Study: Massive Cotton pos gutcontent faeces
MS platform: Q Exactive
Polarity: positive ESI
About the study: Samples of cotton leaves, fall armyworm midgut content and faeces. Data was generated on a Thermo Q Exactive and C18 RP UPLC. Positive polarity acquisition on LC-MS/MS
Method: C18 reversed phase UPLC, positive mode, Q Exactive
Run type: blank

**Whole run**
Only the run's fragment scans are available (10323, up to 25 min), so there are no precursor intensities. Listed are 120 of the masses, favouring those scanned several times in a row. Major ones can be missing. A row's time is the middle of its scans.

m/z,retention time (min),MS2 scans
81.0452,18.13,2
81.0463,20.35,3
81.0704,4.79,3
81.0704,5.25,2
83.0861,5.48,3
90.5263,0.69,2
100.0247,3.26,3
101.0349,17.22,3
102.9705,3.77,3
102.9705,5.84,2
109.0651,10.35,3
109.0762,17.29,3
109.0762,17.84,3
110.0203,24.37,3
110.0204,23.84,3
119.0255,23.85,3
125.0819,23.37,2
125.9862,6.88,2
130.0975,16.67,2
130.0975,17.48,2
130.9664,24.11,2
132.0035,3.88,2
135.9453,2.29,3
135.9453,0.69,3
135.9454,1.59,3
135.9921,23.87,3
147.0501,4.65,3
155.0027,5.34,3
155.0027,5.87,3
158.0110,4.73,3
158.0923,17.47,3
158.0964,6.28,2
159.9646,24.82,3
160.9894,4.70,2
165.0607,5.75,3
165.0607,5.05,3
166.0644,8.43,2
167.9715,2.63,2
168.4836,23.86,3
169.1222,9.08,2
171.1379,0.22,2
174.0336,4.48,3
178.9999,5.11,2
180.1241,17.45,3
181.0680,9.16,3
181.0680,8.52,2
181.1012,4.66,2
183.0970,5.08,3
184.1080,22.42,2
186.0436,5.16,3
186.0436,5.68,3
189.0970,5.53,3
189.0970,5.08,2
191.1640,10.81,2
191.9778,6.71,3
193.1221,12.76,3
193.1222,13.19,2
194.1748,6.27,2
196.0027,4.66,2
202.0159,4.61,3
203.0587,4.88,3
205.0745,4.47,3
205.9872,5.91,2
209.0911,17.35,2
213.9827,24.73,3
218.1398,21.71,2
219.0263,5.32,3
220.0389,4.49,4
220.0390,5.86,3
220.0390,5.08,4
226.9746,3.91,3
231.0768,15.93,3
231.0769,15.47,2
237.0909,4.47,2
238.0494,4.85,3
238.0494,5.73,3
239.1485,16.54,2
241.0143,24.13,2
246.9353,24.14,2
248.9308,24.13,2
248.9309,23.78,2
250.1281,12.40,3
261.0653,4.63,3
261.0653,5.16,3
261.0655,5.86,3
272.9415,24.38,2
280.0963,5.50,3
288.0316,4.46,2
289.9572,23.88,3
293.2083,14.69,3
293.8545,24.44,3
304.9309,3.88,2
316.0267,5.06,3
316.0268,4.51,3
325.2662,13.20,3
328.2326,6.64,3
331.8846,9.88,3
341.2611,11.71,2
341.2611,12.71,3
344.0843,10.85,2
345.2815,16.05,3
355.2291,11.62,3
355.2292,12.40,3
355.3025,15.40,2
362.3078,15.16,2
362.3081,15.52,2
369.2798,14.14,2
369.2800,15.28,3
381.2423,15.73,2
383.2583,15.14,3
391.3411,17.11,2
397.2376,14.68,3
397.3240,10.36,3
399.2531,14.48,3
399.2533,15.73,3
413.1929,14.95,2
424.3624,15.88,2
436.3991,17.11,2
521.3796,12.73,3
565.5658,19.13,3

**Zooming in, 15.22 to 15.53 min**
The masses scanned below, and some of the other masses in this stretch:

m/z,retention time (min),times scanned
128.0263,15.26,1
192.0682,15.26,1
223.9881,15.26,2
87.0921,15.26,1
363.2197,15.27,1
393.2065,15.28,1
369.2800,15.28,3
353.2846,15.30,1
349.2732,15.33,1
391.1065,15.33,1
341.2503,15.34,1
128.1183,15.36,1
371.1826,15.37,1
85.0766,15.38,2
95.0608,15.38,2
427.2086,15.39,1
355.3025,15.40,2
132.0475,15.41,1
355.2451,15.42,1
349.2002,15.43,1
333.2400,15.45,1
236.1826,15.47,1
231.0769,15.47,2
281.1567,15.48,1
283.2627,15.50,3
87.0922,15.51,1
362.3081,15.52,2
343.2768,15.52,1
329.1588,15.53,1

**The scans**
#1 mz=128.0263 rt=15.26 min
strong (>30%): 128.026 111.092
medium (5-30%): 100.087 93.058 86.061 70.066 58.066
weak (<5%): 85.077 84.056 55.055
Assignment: Ion formula probably C6H7ClN+.

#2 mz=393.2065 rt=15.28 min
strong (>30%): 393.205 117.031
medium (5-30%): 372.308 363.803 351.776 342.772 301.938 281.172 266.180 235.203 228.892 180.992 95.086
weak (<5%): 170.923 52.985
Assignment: Ion formula probably C25H29O4+. A better scan would help confirm this.

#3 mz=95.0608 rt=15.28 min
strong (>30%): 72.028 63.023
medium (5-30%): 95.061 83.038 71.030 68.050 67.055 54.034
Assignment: Composition C5H7N2+; not identified further. A better scan would help confirm this. Much of the strong signal is not assigned to this ion.

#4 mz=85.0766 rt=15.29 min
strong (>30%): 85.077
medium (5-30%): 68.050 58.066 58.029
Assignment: Likely formula C4H8N2 ([M+H]+, ion C4H9N2+).
Fragment ions:
58.066 = C3H8N+ (loss of HCN)
68.050 = C4H6N+ (loss of NH3)
85.077 = C4H9N2+ (precursor)

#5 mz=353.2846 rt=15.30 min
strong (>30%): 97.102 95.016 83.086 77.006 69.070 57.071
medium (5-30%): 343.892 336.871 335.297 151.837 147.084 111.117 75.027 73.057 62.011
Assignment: Small ions: 111.117 C8H15+, 97.102 C7H13+, 83.086 C6H11+, 69.070 C5H9+, 57.071 C4H9+. No formula scored well. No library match.

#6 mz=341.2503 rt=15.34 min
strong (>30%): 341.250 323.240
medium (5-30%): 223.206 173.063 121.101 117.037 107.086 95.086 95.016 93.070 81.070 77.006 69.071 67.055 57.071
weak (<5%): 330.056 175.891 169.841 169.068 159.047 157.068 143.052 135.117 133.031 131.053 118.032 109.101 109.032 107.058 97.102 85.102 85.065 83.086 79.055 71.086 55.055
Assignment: Losses from the precursor: H2O to 323.240. Small ions: 135.117 C10H15+, 121.101 C9H13+, 109.101 C8H13+, 107.086 C8H11+, 97.102 C7H13+, 95.086 C7H11+, 93.070 C7H9+, 85.102 C6H13+, 85.065 C5H9O+, 83.086 C6H11+, 81.070 C6H9+, 79.055 C6H7+, 71.086 C5H11+, 69.071 C5H9+, 67.055 C5H7+, 57.071 C4H9+, 55.055 C4H7+. Candidate ion formulas, none certain: C20H37O2S+, score 0.21. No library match.

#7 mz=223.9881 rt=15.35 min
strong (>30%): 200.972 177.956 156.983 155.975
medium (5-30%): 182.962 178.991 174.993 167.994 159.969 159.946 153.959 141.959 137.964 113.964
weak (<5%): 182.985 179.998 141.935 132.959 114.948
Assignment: Reads as inorganic or metal-containing ion.

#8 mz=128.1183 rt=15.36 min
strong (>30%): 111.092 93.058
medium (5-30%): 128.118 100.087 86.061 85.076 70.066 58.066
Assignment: Composition C6H14N3+; not identified further.
Structure candidates for C6H13N3 [M+H]+, most likely first:
3-(3-aminopropylamino)propanenitrile, N#CCCNCCCN: 10%
(2-methyl-1,4,5,6-tetrahydropyrimidin-6-yl)methanamine, CC1=NCCC(CN)N1: 6%
none of these: 84%
Fragment ions:
58.066 = C3H8N+ (loss of C3H6N2)
70.066 = C4H8N+ (loss of C2H6N2)
85.076 = C4H9N2+ (loss of C2H5N)
100.087 = C4H10N3+ (loss of C2H4)
111.092 = C6H11N2+ (loss of NH3)
128.118 = C6H14N3+ (precursor)

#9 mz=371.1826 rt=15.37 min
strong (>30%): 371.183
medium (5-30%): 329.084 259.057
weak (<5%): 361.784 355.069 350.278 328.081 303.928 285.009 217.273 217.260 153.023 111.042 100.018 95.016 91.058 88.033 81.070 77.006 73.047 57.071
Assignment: Ion formula probably C20H28NaO5+.
Fragment ions:
57.071 = C4H9+
81.070 = C6H9+
111.042 = C4H8NaO2+
259.057 = C12H12NaO5+
371.183 = C20H28NaO5+ (precursor)

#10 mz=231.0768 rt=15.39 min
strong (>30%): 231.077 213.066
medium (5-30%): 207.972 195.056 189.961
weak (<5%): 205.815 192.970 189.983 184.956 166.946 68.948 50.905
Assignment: Losses from the precursor: H2O to 213.066, 2 H2O to 195.056. Candidate ion formulas, none certain: C12H11N2O3+, score 0.61. Top candidate: [M+H]+ of C12H10N2O3. If C12H11N2O3+: peaks explained: 213.066 C12H9N2O2+, 195.056 C12H7N2O+. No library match.

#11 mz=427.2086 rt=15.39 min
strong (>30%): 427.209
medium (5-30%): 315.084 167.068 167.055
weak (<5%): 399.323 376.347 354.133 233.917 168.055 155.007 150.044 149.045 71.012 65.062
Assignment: Likely formula C23H32O6 ([M+Na]+, ion C23H32NaO6+).
Fragment ions:
149.045 = C5H9O5+
167.055 = C5H11O6+
167.068 = C7H12NaO3+
168.055 = C10H9NaO+•
315.084 = C15H16NaO6+
427.209 = C23H32NaO6+ (precursor)

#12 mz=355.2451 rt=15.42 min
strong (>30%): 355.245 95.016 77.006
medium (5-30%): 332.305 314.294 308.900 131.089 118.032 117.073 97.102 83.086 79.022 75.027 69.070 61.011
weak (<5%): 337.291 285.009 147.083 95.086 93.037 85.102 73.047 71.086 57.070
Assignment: Small ions: 97.102 C7H13+, 83.086 C6H11+, 71.086 C5H11+, 69.070 C5H9+, 57.070 C4H9+. No formula scored well. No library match.

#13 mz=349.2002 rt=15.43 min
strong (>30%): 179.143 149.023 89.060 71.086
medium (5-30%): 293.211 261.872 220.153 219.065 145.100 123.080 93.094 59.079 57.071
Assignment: Likely formula C20H28O5 ([M+H]+, ion C20H29O5+).
Fragment ions:
57.071 = C4H9+
71.086 = C5H11+
123.080 = C8H11O+
149.023 = C8H5O3+
179.143 = C12H19O+
293.211 = C18H29O3+ (loss of C2O2)

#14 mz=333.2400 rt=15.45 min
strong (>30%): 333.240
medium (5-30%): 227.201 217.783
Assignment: Composition C19H34NaO3+; not identified further. Another ion of the same compound would help confirm this.
Fragment ions:
227.201 = C14H27O2+
333.240 = C19H34NaO3+ (precursor)

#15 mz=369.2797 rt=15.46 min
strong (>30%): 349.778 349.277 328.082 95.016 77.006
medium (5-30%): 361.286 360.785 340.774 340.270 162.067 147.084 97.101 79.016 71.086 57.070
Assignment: Small ions: 97.101 C7H13+, 71.086 C5H11+, 57.070 C4H9+. No formula scored well. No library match.

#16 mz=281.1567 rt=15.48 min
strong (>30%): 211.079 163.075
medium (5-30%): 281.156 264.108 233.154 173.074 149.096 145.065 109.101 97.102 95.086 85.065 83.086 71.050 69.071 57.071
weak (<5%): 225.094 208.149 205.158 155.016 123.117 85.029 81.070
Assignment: Ion formula probably C16H25O2S+.
Fragment ions:
57.071 = C4H9+
69.071 = C5H9+
71.050 = C4H7O+
81.070 = C6H9+
83.086 = C6H11+
85.029 = C4H5O2+
85.065 = C5H9O+
95.086 = C7H11+
97.102 = C7H13+
109.101 = C8H13+
123.117 = C9H15+
145.065 = C10H9O+
149.096 = C10H13O+
155.016 = C7H7O2S+
163.075 = C10H11O2+
205.158 = C14H21O+ (loss of C2H4OS)
211.079 = C11H15O2S+ (loss of C5H10)
225.094 = C12H17O2S+ (loss of C4H8)
233.154 = C15H21O2+ (loss of CH4S)
281.156 = C16H25O2S+ (precursor)

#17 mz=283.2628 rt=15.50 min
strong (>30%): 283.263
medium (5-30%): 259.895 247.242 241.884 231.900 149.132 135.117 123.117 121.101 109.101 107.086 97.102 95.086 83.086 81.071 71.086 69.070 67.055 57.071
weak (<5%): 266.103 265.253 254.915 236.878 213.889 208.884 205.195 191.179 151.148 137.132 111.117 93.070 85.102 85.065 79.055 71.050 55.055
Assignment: Likely formula C18H34O2 ([M+H]+, ion C18H35O2+).
Fragment ions:
55.055 = C4H7+
57.071 = C4H9+
67.055 = C5H7+
69.070 = C5H9+
71.050 = C4H7O+
71.086 = C5H11+
79.055 = C6H7+
81.071 = C6H9+
83.086 = C6H11+
85.065 = C5H9O+
85.102 = C6H13+
93.070 = C7H9+
95.086 = C7H11+
97.102 = C7H13+
107.086 = C8H11+
109.101 = C8H13+
111.117 = C8H15+
121.101 = C9H13+
123.117 = C9H15+
135.117 = C10H15+
137.132 = C10H17+
149.132 = C11H17+
151.148 = C11H19+
205.195 = C15H25+
265.253 = C18H33O+ (loss of H2O)
283.263 = C18H35O2+ (precursor)

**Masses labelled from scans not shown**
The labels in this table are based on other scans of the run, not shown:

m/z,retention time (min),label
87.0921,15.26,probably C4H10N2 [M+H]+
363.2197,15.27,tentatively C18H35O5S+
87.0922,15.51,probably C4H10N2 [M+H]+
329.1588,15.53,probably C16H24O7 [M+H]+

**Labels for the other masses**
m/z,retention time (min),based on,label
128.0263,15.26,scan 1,tentatively C6H7ClN+
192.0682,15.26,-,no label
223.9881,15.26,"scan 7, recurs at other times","probably an inorganic or metal-containing ion (perhaps background, or a peak's tail)"
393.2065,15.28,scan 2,tentatively C25H29O4+
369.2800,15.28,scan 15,no label
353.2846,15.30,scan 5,no label
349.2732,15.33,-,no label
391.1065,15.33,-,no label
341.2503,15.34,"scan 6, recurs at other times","no label (perhaps background, or a peak's tail)"
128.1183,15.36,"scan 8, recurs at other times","C6H14N3+ (perhaps background, or a peak's tail)"
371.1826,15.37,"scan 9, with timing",probably [M+Na]+ of the molecule that gives 349.2002 (C20H28O5)
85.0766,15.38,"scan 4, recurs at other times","probably C4H8N2 [M+H]+ (perhaps background, or a peak's tail)"
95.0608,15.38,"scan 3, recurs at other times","probably C5H7N2+ (the spectrum may be mixed) (perhaps background, or a peak's tail)"
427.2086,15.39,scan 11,probably C23H32O6 [M+Na]+
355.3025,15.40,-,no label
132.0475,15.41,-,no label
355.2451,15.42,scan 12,no label
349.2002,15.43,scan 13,probably C20H28O5 [M+H]+
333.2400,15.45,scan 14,probably C19H34NaO3+
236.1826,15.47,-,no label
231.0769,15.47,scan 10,no label
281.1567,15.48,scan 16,tentatively C16H25O2S+
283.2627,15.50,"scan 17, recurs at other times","probably C18H34O2 [M+H]+ (perhaps background, or a peak's tail)"
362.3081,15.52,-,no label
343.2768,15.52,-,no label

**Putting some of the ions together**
- At 15.43 min, 2 masses probably come from one molecule, C20H28O5: 349.2002 [M+H]+ and 371.1826 [M+Na]+.